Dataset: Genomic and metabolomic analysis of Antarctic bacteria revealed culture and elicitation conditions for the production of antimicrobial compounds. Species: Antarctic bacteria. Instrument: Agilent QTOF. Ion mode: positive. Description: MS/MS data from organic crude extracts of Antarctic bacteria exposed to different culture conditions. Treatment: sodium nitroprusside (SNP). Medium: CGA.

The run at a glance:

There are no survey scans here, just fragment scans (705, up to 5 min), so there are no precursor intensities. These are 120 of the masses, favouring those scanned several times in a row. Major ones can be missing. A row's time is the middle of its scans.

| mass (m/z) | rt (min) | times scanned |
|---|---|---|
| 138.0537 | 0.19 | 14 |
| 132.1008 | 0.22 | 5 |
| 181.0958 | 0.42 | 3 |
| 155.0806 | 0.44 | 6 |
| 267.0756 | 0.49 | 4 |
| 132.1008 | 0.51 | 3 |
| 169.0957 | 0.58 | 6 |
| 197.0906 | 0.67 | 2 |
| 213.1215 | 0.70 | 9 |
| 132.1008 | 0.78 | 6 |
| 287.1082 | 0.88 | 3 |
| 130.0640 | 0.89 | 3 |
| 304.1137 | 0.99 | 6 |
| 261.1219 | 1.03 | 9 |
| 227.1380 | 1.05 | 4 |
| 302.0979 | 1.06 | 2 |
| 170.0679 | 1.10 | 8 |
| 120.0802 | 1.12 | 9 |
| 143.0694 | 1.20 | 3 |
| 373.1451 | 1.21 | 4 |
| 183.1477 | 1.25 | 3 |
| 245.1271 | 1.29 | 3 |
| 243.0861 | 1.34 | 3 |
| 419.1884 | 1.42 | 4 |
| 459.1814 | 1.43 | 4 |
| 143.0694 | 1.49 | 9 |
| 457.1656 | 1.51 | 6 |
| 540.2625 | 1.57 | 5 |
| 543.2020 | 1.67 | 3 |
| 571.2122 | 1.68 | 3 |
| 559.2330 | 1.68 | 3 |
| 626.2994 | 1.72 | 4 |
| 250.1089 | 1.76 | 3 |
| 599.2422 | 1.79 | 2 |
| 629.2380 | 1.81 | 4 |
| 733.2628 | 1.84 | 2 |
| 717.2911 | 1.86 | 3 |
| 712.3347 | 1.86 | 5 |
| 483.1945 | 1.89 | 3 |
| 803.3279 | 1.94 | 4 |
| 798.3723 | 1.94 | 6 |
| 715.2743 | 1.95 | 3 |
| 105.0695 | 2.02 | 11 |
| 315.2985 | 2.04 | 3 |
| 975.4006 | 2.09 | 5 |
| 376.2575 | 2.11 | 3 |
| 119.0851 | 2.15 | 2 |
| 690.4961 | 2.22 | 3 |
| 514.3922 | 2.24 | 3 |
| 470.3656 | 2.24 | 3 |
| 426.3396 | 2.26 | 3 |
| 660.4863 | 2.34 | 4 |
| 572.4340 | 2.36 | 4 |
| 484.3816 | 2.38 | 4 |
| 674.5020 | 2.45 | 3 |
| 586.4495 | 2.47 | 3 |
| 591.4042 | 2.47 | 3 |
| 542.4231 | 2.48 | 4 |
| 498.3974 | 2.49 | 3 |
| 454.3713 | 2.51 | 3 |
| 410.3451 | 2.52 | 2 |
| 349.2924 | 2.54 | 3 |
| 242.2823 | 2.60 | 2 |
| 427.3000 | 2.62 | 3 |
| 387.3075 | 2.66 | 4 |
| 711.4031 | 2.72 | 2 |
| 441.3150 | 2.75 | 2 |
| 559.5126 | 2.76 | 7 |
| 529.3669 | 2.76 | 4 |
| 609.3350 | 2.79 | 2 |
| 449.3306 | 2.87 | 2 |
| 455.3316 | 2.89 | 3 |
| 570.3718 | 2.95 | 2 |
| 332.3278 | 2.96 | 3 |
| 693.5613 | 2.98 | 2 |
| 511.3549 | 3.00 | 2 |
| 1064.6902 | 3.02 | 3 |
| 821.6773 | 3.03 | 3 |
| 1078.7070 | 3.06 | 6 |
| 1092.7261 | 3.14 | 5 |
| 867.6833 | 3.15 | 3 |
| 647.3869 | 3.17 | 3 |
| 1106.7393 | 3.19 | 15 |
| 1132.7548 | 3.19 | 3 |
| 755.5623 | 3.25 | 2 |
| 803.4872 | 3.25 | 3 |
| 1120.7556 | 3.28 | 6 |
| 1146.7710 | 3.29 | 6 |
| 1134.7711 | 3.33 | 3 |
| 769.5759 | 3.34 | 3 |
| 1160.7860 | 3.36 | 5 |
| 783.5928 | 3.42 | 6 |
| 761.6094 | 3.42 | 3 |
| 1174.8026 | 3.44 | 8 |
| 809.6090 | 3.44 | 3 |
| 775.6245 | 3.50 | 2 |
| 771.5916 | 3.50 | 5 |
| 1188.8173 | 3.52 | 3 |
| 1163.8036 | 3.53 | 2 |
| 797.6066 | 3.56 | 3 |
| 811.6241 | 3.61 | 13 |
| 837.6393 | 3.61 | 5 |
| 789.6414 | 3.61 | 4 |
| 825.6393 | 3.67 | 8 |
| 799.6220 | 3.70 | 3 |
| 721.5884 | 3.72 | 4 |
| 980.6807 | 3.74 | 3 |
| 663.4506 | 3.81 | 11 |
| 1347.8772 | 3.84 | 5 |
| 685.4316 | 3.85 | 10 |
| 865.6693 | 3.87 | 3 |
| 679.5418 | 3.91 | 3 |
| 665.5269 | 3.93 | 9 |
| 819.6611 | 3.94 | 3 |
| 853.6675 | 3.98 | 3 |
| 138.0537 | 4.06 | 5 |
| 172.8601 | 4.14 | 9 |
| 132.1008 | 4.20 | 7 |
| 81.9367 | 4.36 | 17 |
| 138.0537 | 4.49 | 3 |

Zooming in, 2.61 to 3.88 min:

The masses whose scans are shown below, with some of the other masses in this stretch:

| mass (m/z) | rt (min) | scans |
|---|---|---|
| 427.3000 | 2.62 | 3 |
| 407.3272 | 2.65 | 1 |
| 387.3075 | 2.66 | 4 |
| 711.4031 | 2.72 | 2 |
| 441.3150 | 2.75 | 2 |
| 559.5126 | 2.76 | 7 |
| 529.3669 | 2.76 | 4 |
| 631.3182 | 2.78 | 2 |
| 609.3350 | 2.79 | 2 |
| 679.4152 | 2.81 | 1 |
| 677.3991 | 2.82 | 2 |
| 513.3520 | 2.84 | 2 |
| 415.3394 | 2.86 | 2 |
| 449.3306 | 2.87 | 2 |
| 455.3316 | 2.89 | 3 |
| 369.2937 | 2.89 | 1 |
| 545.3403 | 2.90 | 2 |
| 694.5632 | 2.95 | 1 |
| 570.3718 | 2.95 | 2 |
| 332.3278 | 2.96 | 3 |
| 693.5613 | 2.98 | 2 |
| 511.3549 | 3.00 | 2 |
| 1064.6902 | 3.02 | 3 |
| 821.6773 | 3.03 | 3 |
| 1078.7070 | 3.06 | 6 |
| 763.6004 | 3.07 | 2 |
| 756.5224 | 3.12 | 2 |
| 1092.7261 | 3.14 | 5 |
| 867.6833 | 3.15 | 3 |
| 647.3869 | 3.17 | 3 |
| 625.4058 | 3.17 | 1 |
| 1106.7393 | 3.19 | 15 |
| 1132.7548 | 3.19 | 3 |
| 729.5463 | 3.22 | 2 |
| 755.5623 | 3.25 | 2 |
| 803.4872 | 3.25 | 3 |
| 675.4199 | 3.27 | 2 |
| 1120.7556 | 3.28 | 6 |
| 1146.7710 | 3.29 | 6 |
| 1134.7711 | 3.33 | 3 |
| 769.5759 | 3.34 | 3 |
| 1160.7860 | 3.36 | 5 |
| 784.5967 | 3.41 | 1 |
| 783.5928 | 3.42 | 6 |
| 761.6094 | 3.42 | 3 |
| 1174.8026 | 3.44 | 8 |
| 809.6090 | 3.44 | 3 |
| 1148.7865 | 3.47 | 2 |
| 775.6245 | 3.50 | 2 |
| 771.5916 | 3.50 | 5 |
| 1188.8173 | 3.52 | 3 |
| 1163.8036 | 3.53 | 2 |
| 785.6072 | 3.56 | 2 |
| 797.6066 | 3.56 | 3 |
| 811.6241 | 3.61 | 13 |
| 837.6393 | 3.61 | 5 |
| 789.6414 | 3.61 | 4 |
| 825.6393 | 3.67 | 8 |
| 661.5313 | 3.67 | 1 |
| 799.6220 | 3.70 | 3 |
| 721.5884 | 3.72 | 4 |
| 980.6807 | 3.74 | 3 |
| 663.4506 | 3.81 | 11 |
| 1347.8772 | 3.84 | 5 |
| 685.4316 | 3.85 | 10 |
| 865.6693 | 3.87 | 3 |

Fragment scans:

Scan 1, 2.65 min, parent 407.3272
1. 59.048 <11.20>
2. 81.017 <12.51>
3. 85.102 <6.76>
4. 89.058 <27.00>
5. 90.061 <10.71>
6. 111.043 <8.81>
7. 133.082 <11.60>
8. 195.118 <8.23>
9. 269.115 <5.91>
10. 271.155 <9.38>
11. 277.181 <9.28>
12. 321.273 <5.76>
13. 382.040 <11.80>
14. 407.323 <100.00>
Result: Fragments with one fitting formula: 89.058 C4H9O2+, 85.102 C6H13+, 59.048 C3H7O+. Often a marker: 89.058 (polyethylene glycol unit); isomers are possible. No confident formula. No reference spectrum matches.

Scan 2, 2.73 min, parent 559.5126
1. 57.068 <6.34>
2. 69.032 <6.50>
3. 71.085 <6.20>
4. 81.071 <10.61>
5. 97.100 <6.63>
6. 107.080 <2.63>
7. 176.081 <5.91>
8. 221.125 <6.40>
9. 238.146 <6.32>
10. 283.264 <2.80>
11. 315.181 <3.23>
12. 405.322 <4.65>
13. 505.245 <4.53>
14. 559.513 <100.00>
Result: Ion formula probably C34H68N2NaO2+. Another ion of the same compound would help confirm this. Estimated probability 0.57.
Peak formulas, by exact mass: m/z 57.068 C4H9+; m/z 71.085 C5H11+; m/z 81.071 C6H9+; m/z 97.100 C7H13+; m/z 107.080 C3H11N2O2+; m/z 221.125 C10H18N2NaO2+; m/z 283.264 C18H35O2+; m/z 559.513 C34H68N2NaO2+ (precursor)

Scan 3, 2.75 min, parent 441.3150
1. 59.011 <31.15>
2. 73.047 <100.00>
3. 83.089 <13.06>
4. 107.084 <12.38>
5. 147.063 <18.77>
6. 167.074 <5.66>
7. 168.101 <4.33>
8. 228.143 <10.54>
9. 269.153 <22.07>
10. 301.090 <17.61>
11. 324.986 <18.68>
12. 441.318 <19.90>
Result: Likely siloxane background ion. A better scan would help confirm this. Estimated probability 0.93.

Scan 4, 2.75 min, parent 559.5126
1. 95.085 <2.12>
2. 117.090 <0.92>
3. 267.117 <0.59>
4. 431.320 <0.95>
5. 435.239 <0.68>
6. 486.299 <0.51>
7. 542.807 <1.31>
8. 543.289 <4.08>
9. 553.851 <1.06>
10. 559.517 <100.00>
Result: Composition C34H68N2NaO2+; not identified further. Another ion of the same compound would help confirm this.

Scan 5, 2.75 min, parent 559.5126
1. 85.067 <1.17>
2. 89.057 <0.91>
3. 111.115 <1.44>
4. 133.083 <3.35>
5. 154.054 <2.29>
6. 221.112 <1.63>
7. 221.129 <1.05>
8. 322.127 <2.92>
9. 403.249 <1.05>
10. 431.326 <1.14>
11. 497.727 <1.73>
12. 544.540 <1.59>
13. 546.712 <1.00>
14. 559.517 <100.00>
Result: Composition C34H68N2NaO2+; not identified further. Another ion of the same compound would help confirm this.

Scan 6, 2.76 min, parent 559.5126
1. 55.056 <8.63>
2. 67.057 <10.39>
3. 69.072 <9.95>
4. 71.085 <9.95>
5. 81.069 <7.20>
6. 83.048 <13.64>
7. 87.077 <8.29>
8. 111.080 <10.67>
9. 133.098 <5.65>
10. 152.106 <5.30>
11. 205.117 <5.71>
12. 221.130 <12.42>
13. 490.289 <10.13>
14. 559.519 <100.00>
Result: C34H68N2NaO2+; most likely C34H68N2O2 as [M+Na]+. No structure assigned. Another ion of the same compound would help confirm this. Estimated probability 0.90.
Peak formulas, by exact mass: m/z 71.085 C5H11+; m/z 83.048 C5H7O+; m/z 111.080 C7H11O+; m/z 152.106 C9H14NO+; m/z 205.117 C11H18NaO2+; m/z 559.519 C34H68N2NaO2+ (precursor)

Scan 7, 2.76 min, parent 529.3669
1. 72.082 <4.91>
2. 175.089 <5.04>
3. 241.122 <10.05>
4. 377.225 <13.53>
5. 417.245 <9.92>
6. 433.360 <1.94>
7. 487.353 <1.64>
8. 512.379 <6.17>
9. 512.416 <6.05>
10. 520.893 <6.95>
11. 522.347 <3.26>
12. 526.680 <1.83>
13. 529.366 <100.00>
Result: Losses from the precursor: C2H2O to 487.353. Fragments with one fitting formula: 72.082 C4H10N+. No confident formula. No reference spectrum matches.

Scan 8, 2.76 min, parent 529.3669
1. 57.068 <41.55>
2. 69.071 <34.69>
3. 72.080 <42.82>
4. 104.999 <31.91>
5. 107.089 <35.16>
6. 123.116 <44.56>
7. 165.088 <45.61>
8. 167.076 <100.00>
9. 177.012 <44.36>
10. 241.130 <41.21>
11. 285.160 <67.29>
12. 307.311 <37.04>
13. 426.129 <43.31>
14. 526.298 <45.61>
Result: Fragments with one fitting formula: 72.080 C4H10N+, 69.071 C5H9+, 57.068 C4H9+. No confident formula. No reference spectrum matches.

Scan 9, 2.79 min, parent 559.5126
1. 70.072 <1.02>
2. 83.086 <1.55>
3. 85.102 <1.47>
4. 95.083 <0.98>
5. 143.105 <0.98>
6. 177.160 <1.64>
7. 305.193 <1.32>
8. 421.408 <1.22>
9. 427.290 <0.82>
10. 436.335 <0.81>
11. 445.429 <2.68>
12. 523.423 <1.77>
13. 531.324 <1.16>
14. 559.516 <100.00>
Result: Ion formula probably C34H68N2NaO2+. Another ion of the same compound would help confirm this.

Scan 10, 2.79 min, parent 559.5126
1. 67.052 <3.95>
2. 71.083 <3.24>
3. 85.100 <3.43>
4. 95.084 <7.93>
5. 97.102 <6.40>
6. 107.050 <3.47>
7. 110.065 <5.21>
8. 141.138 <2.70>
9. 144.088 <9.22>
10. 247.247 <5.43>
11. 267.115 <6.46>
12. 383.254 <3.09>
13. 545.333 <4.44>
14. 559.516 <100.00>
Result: Ion formula probably C34H68N2NaO2+. Another ion of the same compound would help confirm this. Estimated probability 0.74.
Peak formulas, by exact mass: m/z 85.100 C6H13+; m/z 97.102 C7H13+; m/z 107.050 C7H7O+; m/z 141.138 C8H17N2+; m/z 559.516 C34H68N2NaO2+ (precursor)

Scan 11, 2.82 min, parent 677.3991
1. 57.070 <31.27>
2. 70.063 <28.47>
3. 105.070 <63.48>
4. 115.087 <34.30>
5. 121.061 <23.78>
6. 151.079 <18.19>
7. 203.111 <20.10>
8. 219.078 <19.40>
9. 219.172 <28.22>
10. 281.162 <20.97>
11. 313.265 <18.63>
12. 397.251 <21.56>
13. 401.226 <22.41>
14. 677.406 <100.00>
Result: Fragments with one fitting formula: 115.087 C5H11N2O+, 105.070 C8H9+, 57.070 C4H9+. No confident formula. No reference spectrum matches.

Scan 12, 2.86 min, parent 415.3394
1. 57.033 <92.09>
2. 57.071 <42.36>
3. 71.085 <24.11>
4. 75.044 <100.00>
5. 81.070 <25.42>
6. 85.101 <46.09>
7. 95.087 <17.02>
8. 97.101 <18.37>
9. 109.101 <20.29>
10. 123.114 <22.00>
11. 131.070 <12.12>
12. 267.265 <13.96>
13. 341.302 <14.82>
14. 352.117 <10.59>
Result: C24H47O5+; most likely C24H46O5 as [M+H]+. No structure assigned. Estimated probability 0.79.
Peak formulas, by exact mass: m/z 57.033 C3H5O+; m/z 57.071 C4H9+; m/z 71.085 C5H11+; m/z 75.044 C3H7O2+; m/z 81.070 C6H9+; m/z 85.101 C6H13+; m/z 97.101 C7H13+; m/z 109.101 C8H13+; m/z 131.070 C6H11O3+; m/z 267.265 C18H35O+; m/z 341.302 C21H41O3+
Possible structures for C24H48O6 [M+H-H2O]+ (probability): 3-(2,3-Dihydroxypropoxy)-2-hydroxypropyl stearate, CCCCCCCCCCCCCCCCCC(=O)OCC(O)COCC(O)CO, p=0.11; [2-(2,3-dihydroxypropoxy)-3-hydroxypropyl] octadecanoate, CCCCCCCCCCCCCCCCCC(=O)OCC(CO)OCC(O)CO, p=0.03; none of these, p=0.86

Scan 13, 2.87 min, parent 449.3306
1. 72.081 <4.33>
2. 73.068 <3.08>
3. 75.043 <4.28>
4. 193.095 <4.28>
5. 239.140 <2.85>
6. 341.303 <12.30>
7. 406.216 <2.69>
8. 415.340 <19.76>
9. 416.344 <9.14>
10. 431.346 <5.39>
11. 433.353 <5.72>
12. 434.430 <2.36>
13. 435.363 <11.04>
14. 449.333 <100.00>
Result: Fragments with one fitting formula: 75.043 C3H7O2+, 72.081 C4H10N+. No confident formula. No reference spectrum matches.

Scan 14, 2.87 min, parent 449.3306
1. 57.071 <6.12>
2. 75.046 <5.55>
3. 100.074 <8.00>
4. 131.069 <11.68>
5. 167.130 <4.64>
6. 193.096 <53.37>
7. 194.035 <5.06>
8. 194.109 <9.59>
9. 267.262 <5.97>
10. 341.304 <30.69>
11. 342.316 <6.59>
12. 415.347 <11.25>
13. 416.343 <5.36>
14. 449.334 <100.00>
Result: Fragments with one fitting formula: 57.071 C4H9+. No confident formula. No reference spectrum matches.

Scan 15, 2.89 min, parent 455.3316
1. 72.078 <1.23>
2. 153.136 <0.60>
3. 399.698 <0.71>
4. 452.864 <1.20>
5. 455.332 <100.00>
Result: Ion formula probably C24H48NaO6+. A better scan would help confirm this.

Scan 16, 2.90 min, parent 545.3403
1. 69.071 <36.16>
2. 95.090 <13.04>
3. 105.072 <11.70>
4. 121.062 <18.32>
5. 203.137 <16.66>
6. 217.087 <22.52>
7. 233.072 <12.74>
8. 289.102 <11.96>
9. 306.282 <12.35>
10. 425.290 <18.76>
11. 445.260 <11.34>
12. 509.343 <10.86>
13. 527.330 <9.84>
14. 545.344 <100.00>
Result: Losses from the precursor: H2O to 527.330. No confident formula. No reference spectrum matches.

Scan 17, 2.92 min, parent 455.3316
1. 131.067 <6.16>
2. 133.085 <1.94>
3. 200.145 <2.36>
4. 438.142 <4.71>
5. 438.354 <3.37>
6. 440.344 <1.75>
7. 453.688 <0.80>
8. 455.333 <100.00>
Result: Ion formula probably C24H48NaO6+. A better scan would help confirm this.

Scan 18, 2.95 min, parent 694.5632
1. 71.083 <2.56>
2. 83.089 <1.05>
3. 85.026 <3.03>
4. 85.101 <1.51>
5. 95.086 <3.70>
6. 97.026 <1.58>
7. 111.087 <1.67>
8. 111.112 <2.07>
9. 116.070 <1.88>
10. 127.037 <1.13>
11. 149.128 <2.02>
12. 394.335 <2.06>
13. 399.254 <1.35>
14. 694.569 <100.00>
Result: Fragments with one fitting formula: 116.070 C5H10NO2+, 95.086 C7H11+, 85.101 C6H13+. No confident formula. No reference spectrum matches.

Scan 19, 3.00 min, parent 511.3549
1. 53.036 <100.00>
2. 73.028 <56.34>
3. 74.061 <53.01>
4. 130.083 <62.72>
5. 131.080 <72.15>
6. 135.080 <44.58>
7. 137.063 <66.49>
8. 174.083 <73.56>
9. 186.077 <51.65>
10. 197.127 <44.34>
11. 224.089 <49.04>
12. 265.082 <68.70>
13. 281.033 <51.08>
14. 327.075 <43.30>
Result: Fragments with one fitting formula: 74.061 C3H8NO+, 73.028 C3H5O2+. No confident formula. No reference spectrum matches.

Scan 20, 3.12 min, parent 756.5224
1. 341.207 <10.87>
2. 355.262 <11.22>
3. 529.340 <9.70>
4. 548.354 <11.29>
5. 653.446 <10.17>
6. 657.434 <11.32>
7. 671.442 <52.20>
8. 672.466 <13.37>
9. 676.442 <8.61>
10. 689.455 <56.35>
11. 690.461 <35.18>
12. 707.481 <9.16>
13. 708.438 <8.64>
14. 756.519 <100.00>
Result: Ion formula probably C41H75NO9P+. A better scan would help confirm this. Estimated probability 0.62.
Peak formulas, by exact mass: m/z 671.442 C40H64O6P+; m/z 672.466 C40H67NO5P+; m/z 689.455 C40H66O7P+; m/z 756.519 C41H75NO9P+ (precursor)

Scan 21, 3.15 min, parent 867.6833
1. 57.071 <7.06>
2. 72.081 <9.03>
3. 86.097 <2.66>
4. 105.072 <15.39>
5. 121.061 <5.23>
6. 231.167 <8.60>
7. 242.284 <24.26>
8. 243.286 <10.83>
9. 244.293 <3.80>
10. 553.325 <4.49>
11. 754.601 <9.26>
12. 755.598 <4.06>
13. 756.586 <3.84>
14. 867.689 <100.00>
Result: Fragments with one fitting formula: 86.097 C5H12N+, 72.081 C4H10N+, 57.071 C4H9+. No confident formula. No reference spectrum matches.

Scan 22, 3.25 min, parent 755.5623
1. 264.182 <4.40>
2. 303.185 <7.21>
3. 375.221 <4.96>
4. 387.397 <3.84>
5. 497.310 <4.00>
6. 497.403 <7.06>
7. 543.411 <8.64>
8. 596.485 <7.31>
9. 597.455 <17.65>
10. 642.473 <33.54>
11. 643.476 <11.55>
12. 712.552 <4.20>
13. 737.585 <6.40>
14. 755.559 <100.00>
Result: Losses from the precursor: HNCO to 712.552. No confident formula. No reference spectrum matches.

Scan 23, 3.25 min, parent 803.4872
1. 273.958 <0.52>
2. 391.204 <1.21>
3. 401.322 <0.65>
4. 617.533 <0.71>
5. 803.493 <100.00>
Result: Tentatively COC(=O)C(C)C1OC(CC2CC(OC)C(C)C3(O2)OC(C)(C2CCC(C)(C4OC(C5OC(O)(COC(C)=O)C(C)CC5C)CC4C)O2)CC3C)CCC1C or a related isomer (C43H72O12, [M+Na]+). Another ion of the same compound would help confirm this. Estimated probability 0.51.

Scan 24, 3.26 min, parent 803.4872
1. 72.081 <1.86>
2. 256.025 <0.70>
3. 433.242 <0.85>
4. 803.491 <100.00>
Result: Ion formula probably C43H72NaO12+. Another ion of the same compound would help confirm this.

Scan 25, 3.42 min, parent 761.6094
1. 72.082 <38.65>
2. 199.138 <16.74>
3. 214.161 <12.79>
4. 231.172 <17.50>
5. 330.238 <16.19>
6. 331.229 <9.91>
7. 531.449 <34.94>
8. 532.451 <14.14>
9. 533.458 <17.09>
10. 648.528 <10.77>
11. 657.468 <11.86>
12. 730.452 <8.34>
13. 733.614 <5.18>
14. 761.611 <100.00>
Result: Losses from the precursor: CO to 733.614. No confident formula. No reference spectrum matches.

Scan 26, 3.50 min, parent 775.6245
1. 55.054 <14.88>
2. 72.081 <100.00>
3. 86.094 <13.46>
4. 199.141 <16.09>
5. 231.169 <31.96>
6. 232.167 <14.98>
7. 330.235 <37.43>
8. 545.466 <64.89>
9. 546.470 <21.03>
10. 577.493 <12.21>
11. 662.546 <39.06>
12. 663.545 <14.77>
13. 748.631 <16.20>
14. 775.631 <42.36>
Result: Fragments with one fitting formula: 72.081 C4H10N+, 55.054 C4H7+. No confident formula. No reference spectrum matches.

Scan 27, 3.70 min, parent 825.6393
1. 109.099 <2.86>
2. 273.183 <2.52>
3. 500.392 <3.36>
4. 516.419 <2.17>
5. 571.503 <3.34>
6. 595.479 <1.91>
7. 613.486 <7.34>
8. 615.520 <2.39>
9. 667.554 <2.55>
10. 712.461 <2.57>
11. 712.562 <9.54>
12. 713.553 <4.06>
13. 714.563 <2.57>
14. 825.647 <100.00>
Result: No confident formula. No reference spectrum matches.

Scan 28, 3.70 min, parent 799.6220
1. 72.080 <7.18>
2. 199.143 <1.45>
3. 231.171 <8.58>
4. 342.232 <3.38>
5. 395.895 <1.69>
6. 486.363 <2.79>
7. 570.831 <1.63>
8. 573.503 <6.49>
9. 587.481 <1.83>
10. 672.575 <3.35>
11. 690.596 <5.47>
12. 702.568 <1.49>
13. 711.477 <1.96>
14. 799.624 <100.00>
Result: Fragments with one fitting formula: 72.080 C4H10N+. No confident formula. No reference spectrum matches.

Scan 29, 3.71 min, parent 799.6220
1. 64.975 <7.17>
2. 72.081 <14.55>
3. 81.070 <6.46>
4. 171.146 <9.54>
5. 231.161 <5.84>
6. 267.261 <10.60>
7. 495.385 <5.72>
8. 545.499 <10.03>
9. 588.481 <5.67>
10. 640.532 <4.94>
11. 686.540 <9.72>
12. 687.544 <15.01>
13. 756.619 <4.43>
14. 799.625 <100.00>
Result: Losses from the precursor: HNCO to 756.619. Fragments with one fitting formula: 72.081 C4H10N+. No confident formula. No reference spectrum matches.

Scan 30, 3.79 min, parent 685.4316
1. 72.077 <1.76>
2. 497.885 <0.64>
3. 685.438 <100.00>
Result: Ion formula probably C42H63NaO4P+. Another ion of the same compound would help confirm this.

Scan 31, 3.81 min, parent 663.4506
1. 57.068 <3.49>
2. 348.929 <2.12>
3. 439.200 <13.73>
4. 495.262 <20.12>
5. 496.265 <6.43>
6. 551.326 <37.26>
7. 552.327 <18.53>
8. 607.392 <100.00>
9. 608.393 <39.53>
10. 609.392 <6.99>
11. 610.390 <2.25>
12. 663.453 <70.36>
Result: [M+H]+, C42H63O4P, CC(C)(C)c1ccc(OP(=O)(Oc2ccc(C(C)(C)C)cc2C(C)(C)C)Oc2ccc(C(C)(C)C)cc2C(C)(C)C)c(C(C)(C)C)c1, Tris(2,4-di-tert-butylphenyl)phosphate [level 2] Regioisomers cannot be ruled out by MS2.
Peak formulas, by exact mass: m/z 439.200 C26H32O4P+; m/z 551.326 C34H48O4P+; m/z 607.392 C38H56O4P+; m/z 663.453 C42H64O4P+ (precursor)

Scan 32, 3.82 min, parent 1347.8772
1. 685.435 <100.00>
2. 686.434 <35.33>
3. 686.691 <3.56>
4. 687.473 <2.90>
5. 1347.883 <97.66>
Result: Appears at about the same time as scan 31, and the two masses fit one molecule, C42H63O4P, as [M+H]+ there and [2M+Na]+ here. That would make the ion C84H126NaO8P2+.

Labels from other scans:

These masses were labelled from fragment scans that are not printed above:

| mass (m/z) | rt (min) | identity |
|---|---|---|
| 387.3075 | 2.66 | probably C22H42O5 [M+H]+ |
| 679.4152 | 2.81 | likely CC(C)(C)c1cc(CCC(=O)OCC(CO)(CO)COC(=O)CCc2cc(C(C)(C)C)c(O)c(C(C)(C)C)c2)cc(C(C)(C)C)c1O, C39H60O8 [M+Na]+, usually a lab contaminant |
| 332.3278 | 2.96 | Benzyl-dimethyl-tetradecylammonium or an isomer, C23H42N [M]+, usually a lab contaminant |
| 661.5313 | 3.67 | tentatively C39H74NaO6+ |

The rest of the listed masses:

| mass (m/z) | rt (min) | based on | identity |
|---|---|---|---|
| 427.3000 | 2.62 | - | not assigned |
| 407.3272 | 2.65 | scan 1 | not assigned |
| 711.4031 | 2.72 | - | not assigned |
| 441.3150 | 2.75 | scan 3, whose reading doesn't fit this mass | not assigned |
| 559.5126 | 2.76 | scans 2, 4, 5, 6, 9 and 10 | probably C34H68N2O2 [M+Na]+ |
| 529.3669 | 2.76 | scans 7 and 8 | not assigned |
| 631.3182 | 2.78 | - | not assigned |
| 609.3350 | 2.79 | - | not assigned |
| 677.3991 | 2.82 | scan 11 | not assigned |
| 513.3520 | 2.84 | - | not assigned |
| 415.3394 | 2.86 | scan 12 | probably C24H46O5 [M+H]+ |
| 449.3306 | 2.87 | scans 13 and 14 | not assigned |
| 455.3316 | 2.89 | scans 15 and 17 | tentatively C24H48NaO6+ |
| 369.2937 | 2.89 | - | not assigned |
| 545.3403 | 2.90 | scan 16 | not assigned |
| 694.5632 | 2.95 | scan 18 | not assigned |
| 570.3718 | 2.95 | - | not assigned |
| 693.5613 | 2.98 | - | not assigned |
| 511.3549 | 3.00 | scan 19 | not assigned |
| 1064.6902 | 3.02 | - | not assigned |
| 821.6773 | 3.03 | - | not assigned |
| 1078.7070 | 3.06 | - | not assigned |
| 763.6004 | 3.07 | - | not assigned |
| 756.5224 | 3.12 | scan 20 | tentatively C41H75NO9P+ |
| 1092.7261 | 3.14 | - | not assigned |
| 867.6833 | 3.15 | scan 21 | not assigned |
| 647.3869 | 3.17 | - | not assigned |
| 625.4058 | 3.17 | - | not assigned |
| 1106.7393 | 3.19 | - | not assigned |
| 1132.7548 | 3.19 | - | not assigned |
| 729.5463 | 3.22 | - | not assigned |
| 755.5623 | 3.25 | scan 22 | not assigned |
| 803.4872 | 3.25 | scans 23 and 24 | tentatively COC(=O)C(C)C1OC(CC2CC(OC)C(C)C3(O2)OC(C)(C2CCC(C)(C4OC(C5OC(O)(COC(C)=O)C(C)CC5C)CC4C)O2)CC3C)CCC1C or an isomer, C43H72O12 [M+Na]+ |
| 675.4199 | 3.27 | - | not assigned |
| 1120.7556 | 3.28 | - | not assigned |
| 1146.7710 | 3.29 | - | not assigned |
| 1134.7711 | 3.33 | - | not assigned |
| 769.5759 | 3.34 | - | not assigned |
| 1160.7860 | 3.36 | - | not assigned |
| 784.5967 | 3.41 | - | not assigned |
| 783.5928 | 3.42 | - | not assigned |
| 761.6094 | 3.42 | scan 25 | not assigned |
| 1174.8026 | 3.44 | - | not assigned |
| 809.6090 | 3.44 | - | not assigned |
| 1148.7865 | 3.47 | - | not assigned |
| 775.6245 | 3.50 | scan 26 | not assigned |
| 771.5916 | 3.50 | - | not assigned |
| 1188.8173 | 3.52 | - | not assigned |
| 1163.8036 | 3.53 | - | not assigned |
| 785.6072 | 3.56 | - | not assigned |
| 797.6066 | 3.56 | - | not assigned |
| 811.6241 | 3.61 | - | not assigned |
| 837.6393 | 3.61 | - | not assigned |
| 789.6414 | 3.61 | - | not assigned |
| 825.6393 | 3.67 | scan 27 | not assigned |
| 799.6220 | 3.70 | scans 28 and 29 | not assigned |
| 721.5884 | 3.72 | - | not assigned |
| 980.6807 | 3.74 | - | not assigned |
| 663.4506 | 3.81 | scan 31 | putatively Tris(2,4-di-tert-butylphenyl)phosphate, C42H63O4P [M+H]+, usually a lab contaminant |
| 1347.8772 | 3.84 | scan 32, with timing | probably [2M+Na]+ of the molecule that gives 663.4506 (putatively Tris(2,4-di-tert-butylphenyl)phosphate), usually a lab contaminant |
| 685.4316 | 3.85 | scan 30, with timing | probably [M+Na]+ of the molecule that gives 663.4506 (putatively Tris(2,4-di-tert-butylphenyl)phosphate), usually a lab contaminant |
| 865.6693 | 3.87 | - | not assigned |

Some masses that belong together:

- At 3.81 min, 3 masses probably come from one molecule, putatively Tris(2,4-di-tert-butylphenyl)phosphate (C42H63O4P), usually a lab contaminant: 663.4506 [M+H]+, 685.4316 [M+Na]+ and 1347.8772 [2M+Na]+.